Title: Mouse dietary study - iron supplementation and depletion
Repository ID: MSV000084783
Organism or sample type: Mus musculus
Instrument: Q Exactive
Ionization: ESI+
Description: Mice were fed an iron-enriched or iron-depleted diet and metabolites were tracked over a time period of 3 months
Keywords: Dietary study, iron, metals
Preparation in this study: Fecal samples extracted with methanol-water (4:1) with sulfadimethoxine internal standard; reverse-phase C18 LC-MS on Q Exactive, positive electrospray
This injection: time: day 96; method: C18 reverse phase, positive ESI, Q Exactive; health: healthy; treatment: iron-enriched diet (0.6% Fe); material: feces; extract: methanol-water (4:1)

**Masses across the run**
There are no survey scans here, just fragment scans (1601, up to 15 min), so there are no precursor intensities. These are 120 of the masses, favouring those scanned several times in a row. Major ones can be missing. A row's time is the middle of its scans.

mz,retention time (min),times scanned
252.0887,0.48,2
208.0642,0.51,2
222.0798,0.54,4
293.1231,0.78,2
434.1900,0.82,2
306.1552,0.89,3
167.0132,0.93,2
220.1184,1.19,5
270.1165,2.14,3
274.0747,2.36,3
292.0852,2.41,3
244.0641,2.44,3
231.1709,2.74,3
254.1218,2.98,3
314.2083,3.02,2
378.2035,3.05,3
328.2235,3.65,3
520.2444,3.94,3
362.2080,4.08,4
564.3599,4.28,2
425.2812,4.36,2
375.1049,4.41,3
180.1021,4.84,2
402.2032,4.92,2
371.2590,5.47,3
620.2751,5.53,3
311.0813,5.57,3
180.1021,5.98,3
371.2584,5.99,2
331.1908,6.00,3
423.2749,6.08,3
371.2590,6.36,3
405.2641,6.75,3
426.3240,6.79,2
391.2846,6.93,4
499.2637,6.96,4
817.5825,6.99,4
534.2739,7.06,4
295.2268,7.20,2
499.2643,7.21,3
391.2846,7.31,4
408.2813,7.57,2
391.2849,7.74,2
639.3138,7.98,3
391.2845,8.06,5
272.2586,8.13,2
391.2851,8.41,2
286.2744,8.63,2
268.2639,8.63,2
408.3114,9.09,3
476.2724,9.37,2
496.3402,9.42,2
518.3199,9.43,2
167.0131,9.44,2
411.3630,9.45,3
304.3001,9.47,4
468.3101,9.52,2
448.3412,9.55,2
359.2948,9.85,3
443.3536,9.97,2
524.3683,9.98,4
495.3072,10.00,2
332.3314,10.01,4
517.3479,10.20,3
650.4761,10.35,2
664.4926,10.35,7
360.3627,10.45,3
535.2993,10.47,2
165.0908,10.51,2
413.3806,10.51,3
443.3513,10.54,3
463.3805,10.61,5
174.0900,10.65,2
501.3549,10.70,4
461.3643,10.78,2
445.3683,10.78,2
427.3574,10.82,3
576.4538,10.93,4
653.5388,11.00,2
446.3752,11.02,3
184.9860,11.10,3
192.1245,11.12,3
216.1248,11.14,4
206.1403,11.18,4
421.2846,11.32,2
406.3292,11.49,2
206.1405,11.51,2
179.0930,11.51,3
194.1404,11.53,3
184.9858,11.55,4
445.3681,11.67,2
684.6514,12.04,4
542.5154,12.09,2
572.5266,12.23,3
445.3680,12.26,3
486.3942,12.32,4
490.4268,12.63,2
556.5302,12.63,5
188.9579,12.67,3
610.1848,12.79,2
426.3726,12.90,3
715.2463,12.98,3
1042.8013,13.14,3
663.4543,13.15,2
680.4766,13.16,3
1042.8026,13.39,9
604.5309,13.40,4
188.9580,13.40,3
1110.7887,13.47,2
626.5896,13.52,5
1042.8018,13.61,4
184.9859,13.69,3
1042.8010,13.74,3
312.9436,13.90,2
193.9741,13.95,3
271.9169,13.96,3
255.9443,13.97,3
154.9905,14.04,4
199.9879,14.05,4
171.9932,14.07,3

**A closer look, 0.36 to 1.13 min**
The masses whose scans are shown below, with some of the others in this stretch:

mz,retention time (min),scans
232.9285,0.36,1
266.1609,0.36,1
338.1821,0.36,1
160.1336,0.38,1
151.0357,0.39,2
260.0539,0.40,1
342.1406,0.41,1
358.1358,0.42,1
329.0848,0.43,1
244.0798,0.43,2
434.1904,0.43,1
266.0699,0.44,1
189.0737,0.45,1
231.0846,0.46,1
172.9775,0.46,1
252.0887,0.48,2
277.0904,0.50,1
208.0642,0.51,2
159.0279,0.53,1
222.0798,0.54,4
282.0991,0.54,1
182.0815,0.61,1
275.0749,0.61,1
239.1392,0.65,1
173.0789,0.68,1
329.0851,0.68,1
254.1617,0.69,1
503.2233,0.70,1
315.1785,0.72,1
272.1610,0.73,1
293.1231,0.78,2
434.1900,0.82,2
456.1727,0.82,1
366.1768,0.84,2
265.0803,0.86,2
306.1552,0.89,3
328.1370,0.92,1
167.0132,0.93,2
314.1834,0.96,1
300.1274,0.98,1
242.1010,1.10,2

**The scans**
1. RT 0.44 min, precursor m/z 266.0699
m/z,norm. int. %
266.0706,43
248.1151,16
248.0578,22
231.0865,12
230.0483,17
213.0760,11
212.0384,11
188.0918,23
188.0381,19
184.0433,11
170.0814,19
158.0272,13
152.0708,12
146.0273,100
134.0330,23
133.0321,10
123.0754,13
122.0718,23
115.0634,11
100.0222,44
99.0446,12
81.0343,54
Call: Tentative composition C9H16NO6S+. This spectrum alone may not be enough to confirm it.
Peak formulas, by exact mass:
  m/z 81.0343 C5H5O+ (C4H11NO5S lost)
  m/z 99.0446 C5H7O2+ (C4H9NO4S lost)
  m/z 100.0222 C4H6NS+ (C5H10O6 lost)
  m/z 133.0321 C5H9O2S+ (C4H7NO4 lost)
  m/z 146.0273 C5H8NO2S+ (C4H8O4 lost)
  m/z 152.0708 C8H10NO2+
  m/z 158.0272 C6H8NO2S+ (C3H8O4 lost)
  m/z 170.0814 C8H12NO3+ (CH4O3S lost)
  m/z 184.0433 C8H10NO2S+
  m/z 188.0381 C7H10NO3S+ (C2H6O3 lost)
  m/z 188.0918 C8H14NO4+ (CH2O2S lost)
  m/z 212.0384 C9H10NO3S+ (3 H2O lost)
  m/z 230.0483 C9H12NO4S+ (2 H2O lost)
  m/z 266.0706 precursor

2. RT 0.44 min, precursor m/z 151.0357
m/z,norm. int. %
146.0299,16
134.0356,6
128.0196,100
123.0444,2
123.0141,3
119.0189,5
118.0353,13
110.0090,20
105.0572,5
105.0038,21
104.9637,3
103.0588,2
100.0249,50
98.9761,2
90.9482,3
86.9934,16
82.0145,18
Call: Likely magnesium adduct ion: MgC5H7N2O2+.

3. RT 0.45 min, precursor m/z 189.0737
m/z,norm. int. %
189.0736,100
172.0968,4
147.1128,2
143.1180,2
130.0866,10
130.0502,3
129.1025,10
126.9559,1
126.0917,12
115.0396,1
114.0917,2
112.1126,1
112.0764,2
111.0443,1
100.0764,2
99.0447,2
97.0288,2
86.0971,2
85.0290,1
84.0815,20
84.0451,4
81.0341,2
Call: By mass alone: 130.0502 C5H8NO3+, 115.0396 C5H7O3+, 112.0764 C6H10NO+, 84.0815 C5H10N+, 84.0451 C4H6NO+. Formula: undetermined. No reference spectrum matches.

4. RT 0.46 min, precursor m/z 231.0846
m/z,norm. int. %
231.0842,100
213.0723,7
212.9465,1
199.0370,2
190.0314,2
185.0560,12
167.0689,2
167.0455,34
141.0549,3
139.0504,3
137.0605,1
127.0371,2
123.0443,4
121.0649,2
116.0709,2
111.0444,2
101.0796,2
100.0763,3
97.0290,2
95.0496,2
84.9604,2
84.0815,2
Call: By mass alone: 141.0549 C7H9O3+, 139.0504 C6H7N2O2+, 123.0443 C7H7O2+, 100.0763 C5H10NO+, 84.0815 C5H10N+. Formula: undetermined. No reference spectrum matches.

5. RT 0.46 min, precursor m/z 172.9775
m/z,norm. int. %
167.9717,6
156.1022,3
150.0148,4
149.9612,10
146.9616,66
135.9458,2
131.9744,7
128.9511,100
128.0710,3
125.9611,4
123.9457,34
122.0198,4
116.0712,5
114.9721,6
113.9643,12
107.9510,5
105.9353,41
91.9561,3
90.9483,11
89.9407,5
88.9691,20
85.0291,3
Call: Likely inorganic or metal-containing ion.

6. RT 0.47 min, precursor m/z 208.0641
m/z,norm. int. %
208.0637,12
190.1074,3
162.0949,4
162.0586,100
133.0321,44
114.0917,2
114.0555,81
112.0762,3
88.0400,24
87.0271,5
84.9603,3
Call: Likely 2-(carboxymethylamino)-4-methylsulfanylbutanoic acid, CSCCC(NCC(=O)O)C(=O)O (C7H13NO4S, [M+H]+).
Structure candidates for C7H13NO4S [M+H]+, most likely first:
  74% 2-(carboxymethylamino)-4-methylsulfanylbutanoic acid, CSCCC(NCC(=O)O)C(=O)O
  26% other
Peak formulas, by exact mass:
  m/z 87.0271 C4H7S+ (C3H7NO4 lost)
  m/z 88.0400 C3H6NO2+ (C4H8O2S lost)
  m/z 114.0555 C5H8NO2+ (C2H6O2S lost)
  m/z 133.0321 C5H9O2S+ (piece *C(CCSC)C(=O)O)
  m/z 162.0586 C6H12NO2S+ (CH2O2 lost)
  m/z 208.0637 precursor

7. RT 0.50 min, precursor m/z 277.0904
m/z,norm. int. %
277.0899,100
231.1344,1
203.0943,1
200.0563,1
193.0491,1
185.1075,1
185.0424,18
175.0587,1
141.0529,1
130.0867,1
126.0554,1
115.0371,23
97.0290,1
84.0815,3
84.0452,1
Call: Neutral losses: C6H10O5 to 115.0371. By mass alone: 84.0815 C5H10N+. Formula: undetermined. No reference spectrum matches.

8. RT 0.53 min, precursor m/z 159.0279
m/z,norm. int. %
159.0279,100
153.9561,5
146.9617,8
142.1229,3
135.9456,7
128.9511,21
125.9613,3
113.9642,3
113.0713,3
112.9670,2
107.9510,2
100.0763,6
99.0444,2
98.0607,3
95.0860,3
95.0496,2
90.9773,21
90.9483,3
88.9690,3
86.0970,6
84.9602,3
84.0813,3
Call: Likely inorganic or metal-containing ion.

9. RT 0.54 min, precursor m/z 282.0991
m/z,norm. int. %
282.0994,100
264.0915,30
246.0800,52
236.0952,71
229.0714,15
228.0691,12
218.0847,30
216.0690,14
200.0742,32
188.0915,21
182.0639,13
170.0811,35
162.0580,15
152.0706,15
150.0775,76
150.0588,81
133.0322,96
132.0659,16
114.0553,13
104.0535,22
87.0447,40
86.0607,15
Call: Neutral losses: CH2O2 to 236.0952, CH2O2 + H2O to 218.0847. By mass alone: 132.0659 C5H10NO3+, 114.0553 C5H8NO2+, 87.0447 C4H7O2+, 86.0607 C4H8NO+. Formula: undetermined. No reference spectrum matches.

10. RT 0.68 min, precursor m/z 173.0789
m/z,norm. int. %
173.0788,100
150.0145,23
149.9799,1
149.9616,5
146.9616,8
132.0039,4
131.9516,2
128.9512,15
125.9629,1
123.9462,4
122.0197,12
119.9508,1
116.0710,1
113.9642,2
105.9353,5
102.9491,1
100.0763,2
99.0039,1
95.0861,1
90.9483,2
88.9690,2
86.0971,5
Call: By mass alone: 116.0710 C5H10NO2+, 100.0763 C5H10NO+. Formula: undetermined. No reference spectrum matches.

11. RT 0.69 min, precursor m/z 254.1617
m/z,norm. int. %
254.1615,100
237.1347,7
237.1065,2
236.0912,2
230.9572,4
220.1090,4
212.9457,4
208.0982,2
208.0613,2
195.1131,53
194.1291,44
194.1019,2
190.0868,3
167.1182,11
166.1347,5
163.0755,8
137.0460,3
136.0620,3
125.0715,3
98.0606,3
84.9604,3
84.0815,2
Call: [M+H]+ of C11H19N5O2; a weak lead is Verpacamide A, NC(N)=NCCCC1NC(=O)C2CCCN2C1=O or something close to it.
Peak formulas, by exact mass:
  m/z 98.0606 C5H8NO+ (C6H12N4O lost)
  m/z 125.0715 C6H9N2O+ (C5H11N3O lost)
  m/z 136.0620 C5H6N5+ (C6H14O2 lost)
  m/z 137.0460 C5H5N4O+ (C6H15NO lost)
  m/z 166.1347 C9H16N3+ (C2H4N2O2 lost)
  m/z 167.1182 C9H15N2O+ (C2H5N3O lost)
  m/z 194.1291 C10H16N3O+ (CH4N2O lost)
  m/z 195.1131 C10H15N2O2+ (CH5N3 lost)
  m/z 237.1347 C11H17N4O2+ (NH3 lost)
  m/z 254.1615 precursor

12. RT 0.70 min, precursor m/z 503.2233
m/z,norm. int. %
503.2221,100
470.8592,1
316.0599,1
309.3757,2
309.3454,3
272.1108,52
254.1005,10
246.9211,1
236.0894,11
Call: Ranked ion formulas (unconfirmed): C22H35N2O11+ 0.12. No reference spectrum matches.

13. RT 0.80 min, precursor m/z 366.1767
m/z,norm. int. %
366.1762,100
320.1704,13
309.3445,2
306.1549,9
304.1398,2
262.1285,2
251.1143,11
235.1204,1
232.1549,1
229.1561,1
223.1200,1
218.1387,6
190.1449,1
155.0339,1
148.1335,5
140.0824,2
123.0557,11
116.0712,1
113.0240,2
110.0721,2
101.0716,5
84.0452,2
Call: By mass alone: 148.1335 C7H18NO2+, 140.0824 C6H10N3O+, 123.0557 C6H7N2O+, 116.0712 C5H10NO2+, 113.0240 C5H5O3+, 101.0716 C4H9N2O+, 84.0452 C4H6NO+. Formula: undetermined. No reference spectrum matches.

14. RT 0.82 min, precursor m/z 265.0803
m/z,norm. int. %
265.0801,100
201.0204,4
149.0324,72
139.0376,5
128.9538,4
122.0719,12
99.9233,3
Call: Likely Thymidine, Cc1cn(C2CC(O)C(CO)O2)c(=O)[nH]c1=O (C10H14N2O5, [M+Na]+).
Structure candidates for C10H14N2O5 [M+Na]+, most likely first:
  77% Thymidine, Cc1cn(C2CC(O)C(CO)O2)c(=O)[nH]c1=O
  23% other
Peak formulas, by exact mass:
  m/z 139.0376 C5H8NaO3+ (C5H6N2O2 lost)
  m/z 149.0324 C5H6N2NaO2+ (C5H8O3 lost)
  m/z 265.0801 precursor

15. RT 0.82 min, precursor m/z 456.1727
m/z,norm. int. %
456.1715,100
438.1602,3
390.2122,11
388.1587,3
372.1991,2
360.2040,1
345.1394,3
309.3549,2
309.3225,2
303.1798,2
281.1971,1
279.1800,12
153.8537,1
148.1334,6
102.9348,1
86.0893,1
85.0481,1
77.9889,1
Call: Tentative composition C17H31N5NaO4S2+. Another ion of the same compound would help confirm this.
Peak formulas, by exact mass:
  m/z 148.1334 C7H18NO2+
  m/z 279.1800 C12H24N4NaO2+ (C5H7NO2S2 lost)
  m/z 303.1798 C14H24N4NaO2+ (C3H7NO2S2 lost)
  m/z 345.1394 C12H26N4NaO2S2+ (C5H5NO2 lost)
  m/z 390.2122 C17H29N5NaO4+ (H2S2 lost)
  m/z 438.1602 C17H29N5NaO3S2+ (H2O lost)
  m/z 456.1715 precursor

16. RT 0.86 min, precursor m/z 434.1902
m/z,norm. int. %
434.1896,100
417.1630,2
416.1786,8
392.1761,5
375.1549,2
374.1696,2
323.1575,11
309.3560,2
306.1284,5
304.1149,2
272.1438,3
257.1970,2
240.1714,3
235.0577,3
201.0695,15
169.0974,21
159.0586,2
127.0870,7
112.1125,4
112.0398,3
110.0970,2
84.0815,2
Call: Likely formula C17H31N5O4S2 ([M+H]+, ion C17H32N5O4S2+). A better scan would help confirm this.
Peak formulas, by exact mass:
  m/z 84.0815 C5H10N+
  m/z 110.0970 C7H12N+
  m/z 112.0398 C5H6NO2+
  m/z 112.1125 C7H14N+
  m/z 127.0870 C6H11N2O+
  m/z 159.0586 C6H11N2OS+
  m/z 169.0974 C8H13N2O2+
  m/z 240.1714 C12H22N3O2+ (C5H10N2O2S2 lost)
  m/z 257.1970 C12H25N4O2+ (C5H7NO2S2 lost)
  m/z 272.1438 C12H22N3O2S+ (C5H10N2O2S lost)
  m/z 304.1149 C12H22N3O2S2+ (C5H10N2O2 lost)
  m/z 306.1284 C15H20N3O2S+
  m/z 323.1575 C12H27N4O2S2+ (C5H5NO2 lost)
  m/z 374.1696 C15H28N5O2S2+ (C2H4O2 lost)
  m/z 416.1786 C17H30N5O3S2+ (H2O lost)
  m/z 417.1630 C17H29N4O4S2+ (NH3 lost)
  m/z 434.1896 precursor

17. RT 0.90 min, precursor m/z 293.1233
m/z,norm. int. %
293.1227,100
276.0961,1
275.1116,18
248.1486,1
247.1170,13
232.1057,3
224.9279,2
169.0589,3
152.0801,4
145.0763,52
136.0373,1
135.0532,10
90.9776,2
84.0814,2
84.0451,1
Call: Likely formula C11H18N4O4 ([M+Na]+, ion C11H18N4NaO4+). Class: Carboxylic acids and derivatives. A better scan would help confirm this.
Peak formulas, by exact mass:
  m/z 135.0532 C5H8N2NaO+ (C6H10N2O3 lost)
  m/z 145.0763 C9H9N2+
  m/z 152.0801 C5H11N3NaO+ (C6H7NO3 lost)
  m/z 169.0589 C5H10N2NaO3+ (C6H8N2O lost)
  m/z 232.1057 C10H15N3NaO2+ (CH3NO2 lost)
  m/z 247.1170 C10H16N4NaO2+ (CH2O2 lost)
  m/z 275.1116 C11H16N4NaO3+ (H2O lost)
  m/z 293.1227 precursor

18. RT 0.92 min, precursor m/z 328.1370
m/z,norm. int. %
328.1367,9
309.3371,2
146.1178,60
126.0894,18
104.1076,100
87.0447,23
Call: Tentative composition C13H23NNaO7+. Another ion of the same compound would help confirm this.
Peak formulas, by exact mass:
  m/z 87.0447 C4H7O2+
  m/z 104.1076 C5H14NO+
  m/z 126.0894 C5H13NNaO+
  m/z 146.1178 C7H16NO2+ (C6H7NaO5 lost)
  m/z 328.1367 precursor

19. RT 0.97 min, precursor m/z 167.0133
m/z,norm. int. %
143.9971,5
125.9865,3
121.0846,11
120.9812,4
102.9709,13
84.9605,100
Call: Likely inorganic or metal-containing ion.

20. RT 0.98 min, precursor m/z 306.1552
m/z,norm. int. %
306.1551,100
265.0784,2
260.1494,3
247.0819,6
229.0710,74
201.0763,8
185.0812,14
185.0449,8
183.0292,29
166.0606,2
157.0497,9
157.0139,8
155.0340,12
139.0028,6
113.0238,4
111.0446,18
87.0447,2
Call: Tentative composition C13H24NO7+.
Peak formulas, by exact mass:
  m/z 111.0446 C6H7O2+ (C7H17NO5 lost)
  m/z 113.0238 C5H5O3+ (C8H19NO4 lost)
  m/z 155.0340 C7H7O4+
  m/z 157.0139 C6H5O5+
  m/z 157.0497 C7H9O4+ (C6H15NO3 lost)
  m/z 185.0812 C9H13O4+ (C4H11NO3 lost)
  m/z 201.0763 C9H13O5+ (C4H11NO2 lost)
  m/z 229.0710 C10H13O6+
  m/z 247.0819 C10H15O7+ (C3H9N lost)
  m/z 260.1494 C12H22NO5+ (CH2O2 lost)
  m/z 306.1551 precursor

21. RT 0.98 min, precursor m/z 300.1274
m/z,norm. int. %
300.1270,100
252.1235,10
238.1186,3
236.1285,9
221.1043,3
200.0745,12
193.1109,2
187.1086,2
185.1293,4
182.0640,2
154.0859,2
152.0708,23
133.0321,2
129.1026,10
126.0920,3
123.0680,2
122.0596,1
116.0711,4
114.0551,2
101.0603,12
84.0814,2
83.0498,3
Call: Neutral losses: CH4S to 252.1235. By mass alone: 126.0920 C7H12NO+, 116.0711 C5H10NO2+, 114.0551 C5H8NO2+, 101.0603 C5H9O2+, 84.0814 C5H10N+, 83.0498 C5H7O+. Ranked ion formulas (unconfirmed): C14H22NO4S+ 0.13. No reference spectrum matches.

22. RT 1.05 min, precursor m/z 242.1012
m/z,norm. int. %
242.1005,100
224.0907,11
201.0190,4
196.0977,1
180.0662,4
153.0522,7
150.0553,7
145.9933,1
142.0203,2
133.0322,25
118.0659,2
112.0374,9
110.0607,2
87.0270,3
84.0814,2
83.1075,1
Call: Tentative composition C9H17NNaO5+.

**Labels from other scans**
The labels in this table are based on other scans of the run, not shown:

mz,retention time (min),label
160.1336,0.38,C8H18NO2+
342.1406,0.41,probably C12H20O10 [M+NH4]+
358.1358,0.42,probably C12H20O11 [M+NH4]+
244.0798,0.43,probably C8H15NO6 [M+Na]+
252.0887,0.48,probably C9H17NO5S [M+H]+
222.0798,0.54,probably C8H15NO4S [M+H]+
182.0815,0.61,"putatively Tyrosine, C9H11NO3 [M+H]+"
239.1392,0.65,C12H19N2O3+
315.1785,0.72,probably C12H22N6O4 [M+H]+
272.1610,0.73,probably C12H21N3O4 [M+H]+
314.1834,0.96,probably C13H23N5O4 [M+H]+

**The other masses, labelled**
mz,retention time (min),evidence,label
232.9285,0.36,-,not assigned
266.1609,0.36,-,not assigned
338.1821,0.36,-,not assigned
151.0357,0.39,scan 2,probably a magnesium adduct ion
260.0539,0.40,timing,probably [M+K]+ of the molecule that gives 244.0798 (C8H15NO6)
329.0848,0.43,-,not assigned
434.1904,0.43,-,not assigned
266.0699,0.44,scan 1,tentatively C9H16NO6S+
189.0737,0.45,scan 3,not assigned
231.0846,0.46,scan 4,not assigned
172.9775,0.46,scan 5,probably an inorganic or metal-containing ion
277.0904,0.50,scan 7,not assigned
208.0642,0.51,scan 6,"likely 2-(carboxymethylamino)-4-methylsulfanylbutanoic acid, C7H13NO4S [M+H]+"
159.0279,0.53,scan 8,probably an inorganic or metal-containing ion
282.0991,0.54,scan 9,not assigned
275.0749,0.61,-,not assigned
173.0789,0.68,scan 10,not assigned
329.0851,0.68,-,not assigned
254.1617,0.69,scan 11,"tentatively Verpacamide A or an isomer, C11H19N5O2 [M+H]+"
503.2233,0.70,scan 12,not assigned
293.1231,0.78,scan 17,probably C11H18N4O4 [M+Na]+
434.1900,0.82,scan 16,probably C17H31N5O4S2 [M+H]+
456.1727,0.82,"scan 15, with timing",probably [M+Na]+ of the molecule that gives 434.1900 (C17H31N5O4S2)
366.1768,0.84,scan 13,not assigned
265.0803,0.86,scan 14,"likely Thymidine, C10H14N2O5 [M+Na]+"
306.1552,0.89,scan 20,tentatively C13H24NO7+
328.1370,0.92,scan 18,tentatively C13H23NNaO7+
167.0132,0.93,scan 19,probably an inorganic or metal-containing ion
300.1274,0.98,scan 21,not assigned
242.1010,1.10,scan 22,tentatively C9H17NNaO5+

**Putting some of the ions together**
- At 0.43 min, 2 masses probably come from one molecule, C8H15NO6: 244.0798 [M+Na]+ and 260.0539 [M+K]+.
- At 0.82 min, 2 masses probably come from one molecule, C17H31N5O4S2: 434.1900 [M+H]+ and 456.1727 [M+Na]+.